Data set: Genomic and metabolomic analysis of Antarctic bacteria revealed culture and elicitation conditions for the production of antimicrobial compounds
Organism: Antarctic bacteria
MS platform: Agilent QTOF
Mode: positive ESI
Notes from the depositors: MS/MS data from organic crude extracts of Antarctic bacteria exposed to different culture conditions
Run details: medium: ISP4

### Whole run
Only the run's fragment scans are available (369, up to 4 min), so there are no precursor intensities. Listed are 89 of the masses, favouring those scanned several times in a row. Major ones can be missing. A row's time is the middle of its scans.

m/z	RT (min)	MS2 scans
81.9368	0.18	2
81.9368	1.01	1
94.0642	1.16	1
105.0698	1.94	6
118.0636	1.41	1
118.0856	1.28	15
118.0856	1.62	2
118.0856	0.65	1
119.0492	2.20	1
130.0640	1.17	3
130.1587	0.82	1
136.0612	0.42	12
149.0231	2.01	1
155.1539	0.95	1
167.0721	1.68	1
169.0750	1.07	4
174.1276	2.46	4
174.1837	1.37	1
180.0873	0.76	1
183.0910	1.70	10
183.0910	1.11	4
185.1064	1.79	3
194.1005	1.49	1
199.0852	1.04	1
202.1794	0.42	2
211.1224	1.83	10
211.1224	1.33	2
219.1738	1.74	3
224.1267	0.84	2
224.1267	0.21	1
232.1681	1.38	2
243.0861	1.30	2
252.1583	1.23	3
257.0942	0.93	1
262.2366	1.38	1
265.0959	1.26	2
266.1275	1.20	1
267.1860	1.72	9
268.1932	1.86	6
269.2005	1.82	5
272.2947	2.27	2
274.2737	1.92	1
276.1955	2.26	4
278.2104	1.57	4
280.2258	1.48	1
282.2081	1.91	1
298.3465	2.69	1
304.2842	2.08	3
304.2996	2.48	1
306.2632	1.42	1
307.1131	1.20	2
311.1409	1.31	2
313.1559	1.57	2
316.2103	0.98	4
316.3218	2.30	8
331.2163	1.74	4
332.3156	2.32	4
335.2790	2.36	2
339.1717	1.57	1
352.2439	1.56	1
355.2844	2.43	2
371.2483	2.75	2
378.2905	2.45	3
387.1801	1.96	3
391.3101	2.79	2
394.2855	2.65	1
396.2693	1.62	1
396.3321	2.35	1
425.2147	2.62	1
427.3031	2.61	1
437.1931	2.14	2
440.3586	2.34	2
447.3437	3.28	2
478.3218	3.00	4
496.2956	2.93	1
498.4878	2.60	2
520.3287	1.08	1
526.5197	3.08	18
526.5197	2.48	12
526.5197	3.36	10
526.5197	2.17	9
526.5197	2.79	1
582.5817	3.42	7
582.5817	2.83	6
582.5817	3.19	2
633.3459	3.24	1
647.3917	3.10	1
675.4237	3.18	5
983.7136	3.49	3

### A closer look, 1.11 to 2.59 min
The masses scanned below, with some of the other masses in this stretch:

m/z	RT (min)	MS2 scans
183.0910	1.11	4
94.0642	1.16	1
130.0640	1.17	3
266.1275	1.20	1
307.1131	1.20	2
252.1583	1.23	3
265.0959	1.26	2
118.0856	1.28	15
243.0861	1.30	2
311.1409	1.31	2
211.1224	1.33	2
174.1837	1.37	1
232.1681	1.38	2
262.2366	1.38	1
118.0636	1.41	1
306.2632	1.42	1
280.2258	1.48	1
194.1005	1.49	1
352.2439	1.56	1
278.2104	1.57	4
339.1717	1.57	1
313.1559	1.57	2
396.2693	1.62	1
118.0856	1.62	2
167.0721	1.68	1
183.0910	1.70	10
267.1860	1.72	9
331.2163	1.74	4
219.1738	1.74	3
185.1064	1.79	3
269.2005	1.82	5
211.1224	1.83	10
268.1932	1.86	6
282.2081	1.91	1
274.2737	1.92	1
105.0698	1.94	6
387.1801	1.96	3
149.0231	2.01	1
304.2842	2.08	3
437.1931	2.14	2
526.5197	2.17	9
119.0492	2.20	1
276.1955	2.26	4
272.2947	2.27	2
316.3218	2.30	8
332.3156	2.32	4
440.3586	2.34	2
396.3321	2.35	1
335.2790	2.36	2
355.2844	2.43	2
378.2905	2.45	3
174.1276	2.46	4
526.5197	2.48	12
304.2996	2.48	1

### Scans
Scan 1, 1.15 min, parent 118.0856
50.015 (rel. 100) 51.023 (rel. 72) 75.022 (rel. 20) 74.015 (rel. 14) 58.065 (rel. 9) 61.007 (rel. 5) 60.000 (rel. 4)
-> Tentative composition C5H12NO2+. Estimated probability 0.67.
Fragment ions:
- m/z 51.023 C4H3+
- m/z 58.065 C3H8N+ loss of C2H4O2

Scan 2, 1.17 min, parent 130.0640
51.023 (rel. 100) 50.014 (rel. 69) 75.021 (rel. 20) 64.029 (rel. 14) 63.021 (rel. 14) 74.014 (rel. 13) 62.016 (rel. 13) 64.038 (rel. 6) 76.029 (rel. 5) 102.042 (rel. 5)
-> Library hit: Quinoline; C9H7N; [M+H]+; c1ccc2ncccc2c1.
Fragment ions:
- m/z 51.023 C4H3+ loss of C5H5N

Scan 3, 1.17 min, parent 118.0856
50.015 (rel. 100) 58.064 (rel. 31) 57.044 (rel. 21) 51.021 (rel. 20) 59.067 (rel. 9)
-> Tentative composition C5H12NO2+. Estimated probability 0.88.
Fragment ions:
- m/z 51.021 C4H3+
- m/z 58.064 C3H8N+ loss of C2H4O2

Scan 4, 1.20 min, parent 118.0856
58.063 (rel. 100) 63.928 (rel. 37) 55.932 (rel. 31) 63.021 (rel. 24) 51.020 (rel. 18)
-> Ion formula C5H12NO2+; adduct and structure open.

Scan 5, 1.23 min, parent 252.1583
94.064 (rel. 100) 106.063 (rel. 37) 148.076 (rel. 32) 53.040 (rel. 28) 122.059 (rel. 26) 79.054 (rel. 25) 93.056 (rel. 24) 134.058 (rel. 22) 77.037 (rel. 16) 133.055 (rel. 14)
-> C14H22NO3+; most likely C14H21NO3 as [M+H]+. No structure assigned. Estimated probability 0.92.
Fragment ions:
- m/z 77.037 C6H5+
- m/z 79.054 C6H7+
- m/z 94.064 C6H8N+
- m/z 106.063 C7H8N+
- m/z 122.059 C7H8NO+
- m/z 134.058 C8H8NO+
- m/z 148.076 C9H10NO+

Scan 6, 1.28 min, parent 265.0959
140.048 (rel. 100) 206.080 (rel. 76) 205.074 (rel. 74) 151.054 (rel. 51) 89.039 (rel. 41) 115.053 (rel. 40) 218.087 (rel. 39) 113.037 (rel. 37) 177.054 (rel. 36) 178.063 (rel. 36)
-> C16H13N2O2+; most likely C16H12N2O2 as [M+H]+. No structure assigned. Estimated probability 0.96.
Possible structures for C16H12N2O2 [M+H]+ (probability):
- 21% Perlolyrine, OCc1ccc(-c2nccc3c2[nH]c2ccccc23)o1
- 7% 2-(1H-indolizino[8,7-b]indol-2-yl)acetic acid, O=C(O)CC1=Cn2ccc3c4ccccc4nc-3c2C1
- 3% [2-(9H-pyrido[3,4-b]indol-1-yl)furan-3-yl]methanol, OCc1ccoc1-c1nccc2c1[nH]c1ccccc12
- 69% none of these
Fragment ions:
- m/z 89.039 C7H5+
- m/z 113.037 C9H5+
- m/z 115.053 C9H7+
- m/z 140.048 C10H6N+
- m/z 151.054 C12H7+
- m/z 178.063 C13H8N+ loss of C3H5NO2
- m/z 205.074 C14H9N2+ loss of C2H4O2

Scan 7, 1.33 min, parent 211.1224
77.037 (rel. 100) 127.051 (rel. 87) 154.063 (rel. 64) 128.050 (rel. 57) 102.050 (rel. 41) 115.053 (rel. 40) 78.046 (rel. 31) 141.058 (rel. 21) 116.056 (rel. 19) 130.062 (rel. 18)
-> C14H15N2+; most likely C14H14N2 as [M+H]+. No structure assigned. This scan alone may not settle the call. Estimated probability 0.72.
Fragment ions:
- m/z 77.037 C6H5+
- m/z 115.053 C9H7+ loss of C5H8N2
- m/z 128.050 C9H6N+ loss of C5H9N

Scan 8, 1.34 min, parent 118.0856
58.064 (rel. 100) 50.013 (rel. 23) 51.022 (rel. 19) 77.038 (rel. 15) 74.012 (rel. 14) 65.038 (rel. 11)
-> Tentative composition C5H12NO2+. Estimated probability 0.84.
Fragment ions:
- m/z 51.022 C4H3+
- m/z 58.064 C3H8N+ loss of C2H4O2
- m/z 65.038 C5H5+ loss of 2 H2O + NH3

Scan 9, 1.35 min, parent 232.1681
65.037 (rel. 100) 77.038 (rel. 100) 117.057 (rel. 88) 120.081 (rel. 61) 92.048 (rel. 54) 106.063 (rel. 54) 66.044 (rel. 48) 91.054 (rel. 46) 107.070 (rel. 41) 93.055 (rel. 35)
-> Tentative composition C15H22NO+. Estimated probability 0.61.
Fragment ions:
- m/z 65.037 C5H5+
- m/z 77.038 C6H5+
- m/z 91.054 C7H7+
- m/z 92.048 C6H6N+
- m/z 106.063 C7H8N+
- m/z 120.081 C8H10N+

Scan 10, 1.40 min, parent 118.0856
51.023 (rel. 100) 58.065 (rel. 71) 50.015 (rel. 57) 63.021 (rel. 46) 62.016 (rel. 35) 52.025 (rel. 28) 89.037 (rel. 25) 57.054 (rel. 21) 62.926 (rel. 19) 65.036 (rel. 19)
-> Tentative composition C5H12NO2+. Estimated probability 0.67.
Fragment ions:
- m/z 51.023 C4H3+
- m/z 58.065 C3H8N+ loss of C2H4O2

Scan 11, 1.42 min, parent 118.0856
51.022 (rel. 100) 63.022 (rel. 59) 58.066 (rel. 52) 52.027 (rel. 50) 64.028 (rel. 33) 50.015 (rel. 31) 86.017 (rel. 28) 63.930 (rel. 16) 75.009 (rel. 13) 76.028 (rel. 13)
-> Ion formula C5H12NO2+; adduct and structure open. This scan alone may not settle the call.

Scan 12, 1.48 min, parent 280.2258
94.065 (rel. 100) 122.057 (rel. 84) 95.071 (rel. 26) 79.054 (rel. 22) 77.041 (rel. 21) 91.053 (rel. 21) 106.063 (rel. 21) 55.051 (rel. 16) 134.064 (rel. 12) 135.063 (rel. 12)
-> C17H30NO2+; most likely C17H29NO2 as [M+H]+. No structure assigned. Estimated probability 0.78.
Possible structures for C17H29NO2 [M+H]+ (probability):
- 14% 3-(ethoxymethyl)-4-octoxyaniline, CCCCCCCCOc1ccc(N)cc1COCC
- 86% none of these
Fragment ions:
- m/z 79.054 C6H7+
- m/z 91.053 C7H7+
- m/z 94.065 C6H8N+
- m/z 106.063 C7H8N+

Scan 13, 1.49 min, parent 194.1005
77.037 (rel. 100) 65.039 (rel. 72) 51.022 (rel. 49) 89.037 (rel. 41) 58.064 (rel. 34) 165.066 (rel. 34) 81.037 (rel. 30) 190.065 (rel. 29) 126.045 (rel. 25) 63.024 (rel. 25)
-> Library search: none. Candidate ion formulas, none certain: C7H16NO5+, score 0.26; C11H16NS+, score 0.23. By mass alone: 65.039 C5H5+, 58.064 C3H8N+.

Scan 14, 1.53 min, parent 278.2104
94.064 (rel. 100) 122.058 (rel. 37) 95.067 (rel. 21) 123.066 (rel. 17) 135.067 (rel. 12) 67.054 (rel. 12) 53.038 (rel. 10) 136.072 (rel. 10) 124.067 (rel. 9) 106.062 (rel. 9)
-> C17H28NO2+; most likely C17H27NO2 as [M+H]+. No structure assigned. Estimated probability 0.83.
Possible structures for C17H27NO2 [M+H]+ (probability):
- 11% CC(=O)CCCCCCCCCc1nc(C)ccc1O (in silico)
- 4% 4-decyl-1-methylpyridin-1-ium-3-carboxylate, CCCCCCCCCCc1cc[n+](C)cc1C(=O)[O-]
- 85% none of these
Fragment ions:
- m/z 53.038 C4H5+
- m/z 67.054 C5H7+
- m/z 94.064 C6H8N+

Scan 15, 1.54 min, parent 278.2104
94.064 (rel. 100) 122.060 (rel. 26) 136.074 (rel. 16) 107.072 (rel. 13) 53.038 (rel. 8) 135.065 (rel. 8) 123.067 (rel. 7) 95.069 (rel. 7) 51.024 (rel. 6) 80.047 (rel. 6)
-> C17H28NO2+; most likely C17H27NO2 as [M+H]+. No structure assigned. Estimated probability 0.84.
Possible structures for C17H27NO2 [M+H]+ (probability):
- 11% CC(=O)CCCCCCCCCc1nc(C)ccc1O (in silico)
- 4% 4-decyl-1-methylpyridin-1-ium-3-carboxylate, CCCCCCCCCCc1cc[n+](C)cc1C(=O)[O-]
- 85% none of these
Fragment ions:
- m/z 51.024 C4H3+
- m/z 53.038 C4H5+
- m/z 94.064 C6H8N+
- m/z 122.060 C7H8NO+
- m/z 136.074 C8H10NO+

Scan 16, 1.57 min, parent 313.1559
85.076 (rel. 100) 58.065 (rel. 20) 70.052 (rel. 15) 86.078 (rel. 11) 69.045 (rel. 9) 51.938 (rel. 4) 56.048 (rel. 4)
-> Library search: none. Candidate ion formulas, none certain: C15H25N2O3S+, score 0.19; C18H21N2O3+, score 0.09. By mass alone: 85.076 C4H9N2+, 69.045 C3H5N2+, 58.065 C3H8N+.

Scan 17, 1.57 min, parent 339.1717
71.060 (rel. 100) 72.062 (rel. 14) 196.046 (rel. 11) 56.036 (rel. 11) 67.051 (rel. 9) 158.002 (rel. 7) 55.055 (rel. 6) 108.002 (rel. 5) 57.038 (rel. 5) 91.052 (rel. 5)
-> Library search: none. No confident formula. By mass alone: 71.060 C3H7N2+, 55.055 C4H7+.

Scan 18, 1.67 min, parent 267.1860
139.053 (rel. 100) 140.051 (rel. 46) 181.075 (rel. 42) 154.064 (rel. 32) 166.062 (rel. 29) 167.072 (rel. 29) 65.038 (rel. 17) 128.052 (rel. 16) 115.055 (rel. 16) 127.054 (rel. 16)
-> Likely calcium adduct ion: CaC14H29NO+. Estimated probability 0.55.

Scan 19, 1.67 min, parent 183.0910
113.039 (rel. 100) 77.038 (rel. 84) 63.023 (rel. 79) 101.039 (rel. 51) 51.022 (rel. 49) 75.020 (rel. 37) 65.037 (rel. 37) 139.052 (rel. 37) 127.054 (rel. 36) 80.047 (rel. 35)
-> C12H11N2+; most likely C12H10N2 as [M+H]+. No structure assigned. This scan alone may not settle the call. Estimated probability 0.92.
Possible structures for C12H10N2 [M+H]+ (probability):
- 7% 5,10-dihydrophenazine, c1ccc2c(c1)Nc1ccccc1N2
- 5% 9H-carbazol-3-amine, Nc1ccc2[nH]c3ccccc3c2c1
- 88% none of these
Fragment ions:
- m/z 51.022 C4H3+
- m/z 63.023 C5H3+
- m/z 65.037 C5H5+
- m/z 77.038 C6H5+
- m/z 101.039 C8H5+ loss of C4H6N2
- m/z 113.039 C9H5+ loss of C3H6N2
- m/z 127.054 C10H7+ loss of C2H4N2
- m/z 139.052 C11H7+ loss of CH4N2

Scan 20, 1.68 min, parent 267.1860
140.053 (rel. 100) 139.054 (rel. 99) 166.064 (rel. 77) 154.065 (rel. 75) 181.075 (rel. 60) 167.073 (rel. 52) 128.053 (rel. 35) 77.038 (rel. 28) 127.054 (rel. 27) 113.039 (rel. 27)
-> Likely calcium adduct ion: CaC14H29NO+. Estimated probability 0.55.

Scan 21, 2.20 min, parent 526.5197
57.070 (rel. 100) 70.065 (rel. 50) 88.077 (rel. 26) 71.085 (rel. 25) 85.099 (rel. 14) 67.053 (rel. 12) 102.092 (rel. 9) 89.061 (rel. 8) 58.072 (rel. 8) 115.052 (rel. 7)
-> Ion formula C33H68NO3+; adduct and structure open. Estimated probability 0.96.
Fragment ions:
- m/z 57.070 C4H9+
- m/z 67.053 C5H7+
- m/z 71.085 C5H11+
- m/z 85.099 C6H13+

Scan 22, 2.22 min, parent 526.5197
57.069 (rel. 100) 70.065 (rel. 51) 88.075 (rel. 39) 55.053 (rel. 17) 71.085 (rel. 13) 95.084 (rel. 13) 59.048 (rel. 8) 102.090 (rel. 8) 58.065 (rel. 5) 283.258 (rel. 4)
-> Ion formula C33H68NO3+; adduct and structure open. Estimated probability 0.96.
Fragment ions:
- m/z 55.053 C4H7+
- m/z 57.069 C4H9+
- m/z 59.048 C3H7O+
- m/z 71.085 C5H11+
- m/z 95.084 C7H11+

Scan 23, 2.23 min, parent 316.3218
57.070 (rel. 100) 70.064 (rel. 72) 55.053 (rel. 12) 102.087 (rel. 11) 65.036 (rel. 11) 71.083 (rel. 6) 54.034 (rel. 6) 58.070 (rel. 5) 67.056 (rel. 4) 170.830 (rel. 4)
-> Ion formula C19H42NO2+; adduct and structure open. Estimated probability 1.00.
Fragment ions:
- m/z 54.034 C3H4N+
- m/z 55.053 C4H7+
- m/z 57.070 C4H9+
- m/z 70.064 C4H8N+

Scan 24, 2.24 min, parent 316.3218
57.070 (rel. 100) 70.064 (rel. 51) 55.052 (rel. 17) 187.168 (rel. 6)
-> Ion formula C19H42NO2+; adduct and structure open. Estimated probability 0.96.
Possible structures for C19H41NO2 [M+H]+ (probability):
- 26% 2-[2-hydroxyethyl(pentadecyl)amino]ethanol, CCCCCCCCCCCCCCCN(CCO)CCO
- 74% none of these
Fragment ions:
- m/z 55.052 C4H7+
- m/z 57.070 C4H9+
- m/z 70.064 C4H8N+
- m/z 187.168 C11H23O2+

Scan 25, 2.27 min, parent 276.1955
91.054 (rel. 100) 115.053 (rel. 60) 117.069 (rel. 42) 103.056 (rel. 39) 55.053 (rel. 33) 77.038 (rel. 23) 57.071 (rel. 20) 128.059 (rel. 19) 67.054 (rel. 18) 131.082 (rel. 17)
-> Ion formula C17H26NO2+; adduct and structure open. Estimated probability 1.00.
Fragment ions:
- m/z 55.053 C4H7+
- m/z 57.071 C4H9+
- m/z 67.054 C5H7+
- m/z 77.038 C6H5+
- m/z 91.054 C7H7+
- m/z 115.053 C9H7+
- m/z 117.069 C9H9+

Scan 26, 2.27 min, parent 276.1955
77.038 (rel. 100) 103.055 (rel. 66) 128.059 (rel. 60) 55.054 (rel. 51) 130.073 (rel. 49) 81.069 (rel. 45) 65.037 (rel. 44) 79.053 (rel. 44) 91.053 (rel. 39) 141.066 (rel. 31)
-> Ion formula C17H26NO2+; adduct and structure open. Estimated probability 0.90.
Fragment ions:
- m/z 55.054 C4H7+
- m/z 65.037 C5H5+
- m/z 77.038 C6H5+
- m/z 79.053 C6H7+
- m/z 81.069 C6H9+
- m/z 91.053 C7H7+
- m/z 103.055 C8H7+

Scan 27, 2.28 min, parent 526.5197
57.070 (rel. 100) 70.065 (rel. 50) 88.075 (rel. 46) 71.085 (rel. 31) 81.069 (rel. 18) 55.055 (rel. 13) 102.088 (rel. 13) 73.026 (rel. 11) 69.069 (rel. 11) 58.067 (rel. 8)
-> Ion formula C33H68NO3+; adduct and structure open. Estimated probability 0.96.
Fragment ions:
- m/z 55.055 C4H7+
- m/z 57.070 C4H9+
- m/z 69.069 C5H9+
- m/z 71.085 C5H11+
- m/z 81.069 C6H9+

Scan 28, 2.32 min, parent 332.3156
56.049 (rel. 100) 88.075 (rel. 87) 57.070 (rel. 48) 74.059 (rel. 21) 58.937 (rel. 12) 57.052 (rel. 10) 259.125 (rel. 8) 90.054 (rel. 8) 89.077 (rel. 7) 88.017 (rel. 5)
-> Ion formula C19H42NO3+; adduct and structure open. Estimated probability 0.96. Class: Organonitrogen compounds.
Possible structures for C19H41NO3 [M+H]+ (probability):
- 13% CCCCCCCCCCCCCCC[N+]([O-])(CCO)CCO (in silico)
- 4% 2-[3-dodecoxypropyl(2-hydroxyethyl)amino]ethanol, CCCCCCCCCCCCOCCCN(CCO)CCO
- 3% CCCCCCCCCCCCCCOCN(CCO)CCO (in silico)
- 80% none of these
Fragment ions:
- m/z 56.049 C3H6N+
- m/z 57.070 C4H9+
- m/z 74.059 C3H8NO+
- m/z 88.075 C4H10NO+
- m/z 90.054 C3H8NO2+

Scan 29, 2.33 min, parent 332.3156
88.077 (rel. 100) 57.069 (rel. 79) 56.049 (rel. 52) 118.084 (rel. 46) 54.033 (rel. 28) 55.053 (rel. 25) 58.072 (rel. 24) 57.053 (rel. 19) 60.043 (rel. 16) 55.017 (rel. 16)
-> Ion formula C19H42NO3+; adduct and structure open. Estimated probability 0.96. Class: Organonitrogen compounds.
Possible structures for C19H41NO3 [M+H]+ (probability):
- 13% CCCCCCCCCCCCCCC[N+]([O-])(CCO)CCO (in silico)
- 4% 2-[3-dodecoxypropyl(2-hydroxyethyl)amino]ethanol, CCCCCCCCCCCCOCCCN(CCO)CCO
- 3% CCCCCCCCCCCCCCOCN(CCO)CCO (in silico)
- 80% none of these
Fragment ions:
- m/z 54.033 C3H4N+
- m/z 55.017 C3H3O+
- m/z 55.053 C4H7+
- m/z 56.049 C3H6N+
- m/z 57.069 C4H9+
- m/z 60.043 C2H6NO+
- m/z 88.077 C4H10NO+

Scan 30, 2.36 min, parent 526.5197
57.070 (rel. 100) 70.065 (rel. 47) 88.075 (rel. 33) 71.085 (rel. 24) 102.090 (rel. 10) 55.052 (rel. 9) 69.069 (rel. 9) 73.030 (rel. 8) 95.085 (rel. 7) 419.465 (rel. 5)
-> Ion formula C33H68NO3+; adduct and structure open. Estimated probability 0.96.
Fragment ions:
- m/z 55.052 C4H7+
- m/z 57.070 C4H9+
- m/z 69.069 C5H9+
- m/z 71.085 C5H11+
- m/z 95.085 C7H11+

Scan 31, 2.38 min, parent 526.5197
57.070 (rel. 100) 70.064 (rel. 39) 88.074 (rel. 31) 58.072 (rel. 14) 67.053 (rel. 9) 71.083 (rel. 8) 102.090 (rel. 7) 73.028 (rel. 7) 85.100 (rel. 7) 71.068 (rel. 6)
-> Ion formula C33H68NO3+; adduct and structure open. Estimated probability 0.96.
Fragment ions:
- m/z 57.070 C4H9+
- m/z 67.053 C5H7+
- m/z 73.028 C3H5O2+
- m/z 85.100 C6H13+

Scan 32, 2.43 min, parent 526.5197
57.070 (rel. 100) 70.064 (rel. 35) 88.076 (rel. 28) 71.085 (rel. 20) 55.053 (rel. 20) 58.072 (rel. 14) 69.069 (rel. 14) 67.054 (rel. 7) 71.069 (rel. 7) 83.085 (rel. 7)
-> Ion formula C33H68NO3+; adduct and structure open. Estimated probability 0.96.
Fragment ions:
- m/z 55.053 C4H7+
- m/z 57.070 C4H9+
- m/z 67.054 C5H7+
- m/z 69.069 C5H9+
- m/z 71.085 C5H11+
- m/z 83.085 C6H11+

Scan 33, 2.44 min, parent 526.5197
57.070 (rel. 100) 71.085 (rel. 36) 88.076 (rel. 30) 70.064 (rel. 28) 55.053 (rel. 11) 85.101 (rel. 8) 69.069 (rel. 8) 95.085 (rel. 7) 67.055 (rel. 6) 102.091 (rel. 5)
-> Ion formula C33H68NO3+; adduct and structure open. Estimated probability 0.96.
Fragment ions:
- m/z 55.053 C4H7+
- m/z 57.070 C4H9+
- m/z 67.055 C5H7+
- m/z 69.069 C5H9+
- m/z 71.085 C5H11+
- m/z 85.101 C6H13+
- m/z 95.085 C7H11+

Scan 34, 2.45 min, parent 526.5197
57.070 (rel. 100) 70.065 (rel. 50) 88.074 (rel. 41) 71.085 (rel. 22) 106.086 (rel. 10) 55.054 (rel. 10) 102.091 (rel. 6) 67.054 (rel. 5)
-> Ion formula C33H68NO3+; adduct and structure open. Estimated probability 0.96.
Fragment ions:
- m/z 55.054 C4H7+
- m/z 57.070 C4H9+
- m/z 67.054 C5H7+
- m/z 71.085 C5H11+

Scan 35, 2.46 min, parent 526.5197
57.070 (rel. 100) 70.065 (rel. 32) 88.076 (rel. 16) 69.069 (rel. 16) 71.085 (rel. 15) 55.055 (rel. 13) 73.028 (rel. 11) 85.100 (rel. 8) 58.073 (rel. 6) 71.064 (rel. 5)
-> Ion formula C33H68NO3+; adduct and structure open. Estimated probability 0.96.
Fragment ions:
- m/z 55.055 C4H7+
- m/z 57.070 C4H9+
- m/z 69.069 C5H9+
- m/z 71.085 C5H11+
- m/z 73.028 C3H5O2+
- m/z 85.100 C6H13+

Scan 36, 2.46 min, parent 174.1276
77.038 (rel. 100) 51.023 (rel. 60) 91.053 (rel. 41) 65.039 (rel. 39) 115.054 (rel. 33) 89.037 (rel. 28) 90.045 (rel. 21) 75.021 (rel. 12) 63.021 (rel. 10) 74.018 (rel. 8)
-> Tentative: 2,2,4-Trimethyl-1,2-dihydroquinoline (C12H15N, [M+H]+), C1(C)(C)C=C(C)c2ccccc2N1, or a close isomer. (Organoheterocyclic compounds > Quinolines and derivatives).
Fragment ions:
- m/z 51.023 C4H3+
- m/z 65.039 C5H5+
- m/z 77.038 C6H5+ loss of C6H11N
- m/z 89.037 C7H5+ loss of C5H11N
- m/z 91.053 C7H7+ loss of C5H9N
- m/z 115.054 C9H7+ loss of C3H9N

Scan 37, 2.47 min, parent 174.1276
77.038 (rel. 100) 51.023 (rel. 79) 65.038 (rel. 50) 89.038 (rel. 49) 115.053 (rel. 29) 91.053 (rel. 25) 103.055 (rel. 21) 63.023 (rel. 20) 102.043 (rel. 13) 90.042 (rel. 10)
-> Ion formula C12H16N+; adduct and structure open. Estimated probability 1.00.
Fragment ions:
- m/z 51.023 C4H3+
- m/z 63.023 C5H3+
- m/z 65.038 C5H5+
- m/z 77.038 C6H5+ loss of C6H11N
- m/z 89.038 C7H5+ loss of C5H11N
- m/z 91.053 C7H7+ loss of C5H9N
- m/z 103.055 C8H7+ loss of C4H9N
- m/z 115.053 C9H7+ loss of C3H9N

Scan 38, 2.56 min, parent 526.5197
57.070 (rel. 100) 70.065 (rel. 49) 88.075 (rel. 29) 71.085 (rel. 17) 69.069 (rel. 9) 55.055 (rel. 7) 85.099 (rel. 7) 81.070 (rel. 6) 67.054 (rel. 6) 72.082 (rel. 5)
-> Ion formula C33H68NO3+; adduct and structure open. Estimated probability 0.96.
Fragment ions:
- m/z 55.055 C4H7+
- m/z 57.070 C4H9+
- m/z 67.054 C5H7+
- m/z 69.069 C5H9+
- m/z 71.085 C5H11+
- m/z 81.070 C6H9+

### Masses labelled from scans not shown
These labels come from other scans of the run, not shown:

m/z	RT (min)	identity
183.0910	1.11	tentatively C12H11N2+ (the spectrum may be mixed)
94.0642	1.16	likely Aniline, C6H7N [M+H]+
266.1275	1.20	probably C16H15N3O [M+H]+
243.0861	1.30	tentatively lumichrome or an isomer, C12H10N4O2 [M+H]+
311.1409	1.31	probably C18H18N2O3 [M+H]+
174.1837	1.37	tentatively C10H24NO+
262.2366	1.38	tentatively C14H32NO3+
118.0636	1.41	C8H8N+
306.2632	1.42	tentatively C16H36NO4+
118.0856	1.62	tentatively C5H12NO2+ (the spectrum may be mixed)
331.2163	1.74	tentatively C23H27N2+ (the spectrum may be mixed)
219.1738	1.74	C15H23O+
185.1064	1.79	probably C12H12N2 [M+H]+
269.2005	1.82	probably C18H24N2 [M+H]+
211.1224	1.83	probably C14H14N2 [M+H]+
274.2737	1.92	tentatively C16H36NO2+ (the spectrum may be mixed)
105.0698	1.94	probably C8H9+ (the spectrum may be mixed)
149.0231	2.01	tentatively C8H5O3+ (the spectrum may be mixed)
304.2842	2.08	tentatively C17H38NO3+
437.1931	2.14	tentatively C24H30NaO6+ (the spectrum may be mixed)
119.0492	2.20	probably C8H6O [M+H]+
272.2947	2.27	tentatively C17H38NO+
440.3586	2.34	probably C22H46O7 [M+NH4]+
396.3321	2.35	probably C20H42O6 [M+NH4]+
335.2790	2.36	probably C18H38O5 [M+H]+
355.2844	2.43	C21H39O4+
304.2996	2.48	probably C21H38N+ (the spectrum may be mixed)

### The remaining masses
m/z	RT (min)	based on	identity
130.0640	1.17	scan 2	putatively Quinoline, C9H7N [M+H]+
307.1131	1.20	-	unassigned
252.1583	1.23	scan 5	probably C14H21NO3 [M+H]+
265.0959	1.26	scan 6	probably C16H12N2O2 [M+H]+
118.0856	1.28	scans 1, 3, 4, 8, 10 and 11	tentatively C5H12NO2+
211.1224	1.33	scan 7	probably C14H14N2 [M+H]+
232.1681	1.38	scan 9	tentatively C15H22NO+
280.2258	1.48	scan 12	probably C17H29NO2 [M+H]+
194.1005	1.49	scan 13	unassigned
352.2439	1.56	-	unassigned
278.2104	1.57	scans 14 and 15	probably C17H27NO2 [M+H]+
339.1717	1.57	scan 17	unassigned
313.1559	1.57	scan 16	unassigned
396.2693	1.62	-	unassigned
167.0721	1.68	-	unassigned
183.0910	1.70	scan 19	probably C12H10N2 [M+H]+
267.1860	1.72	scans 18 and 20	probably a calcium adduct ion
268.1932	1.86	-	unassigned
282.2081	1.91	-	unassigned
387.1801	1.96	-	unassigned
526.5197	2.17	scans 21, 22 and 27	C33H68NO3+
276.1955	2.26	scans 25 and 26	C17H26NO2+
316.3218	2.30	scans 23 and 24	C19H42NO2+
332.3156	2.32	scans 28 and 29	C19H42NO3+
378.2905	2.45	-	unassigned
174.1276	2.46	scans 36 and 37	tentatively 2,2,4-Trimethyl-1,2-dihydroquinoline or an isomer, C12H15N [M+H]+, usually a lab contaminant
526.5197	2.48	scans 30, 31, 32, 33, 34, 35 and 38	C33H68NO3+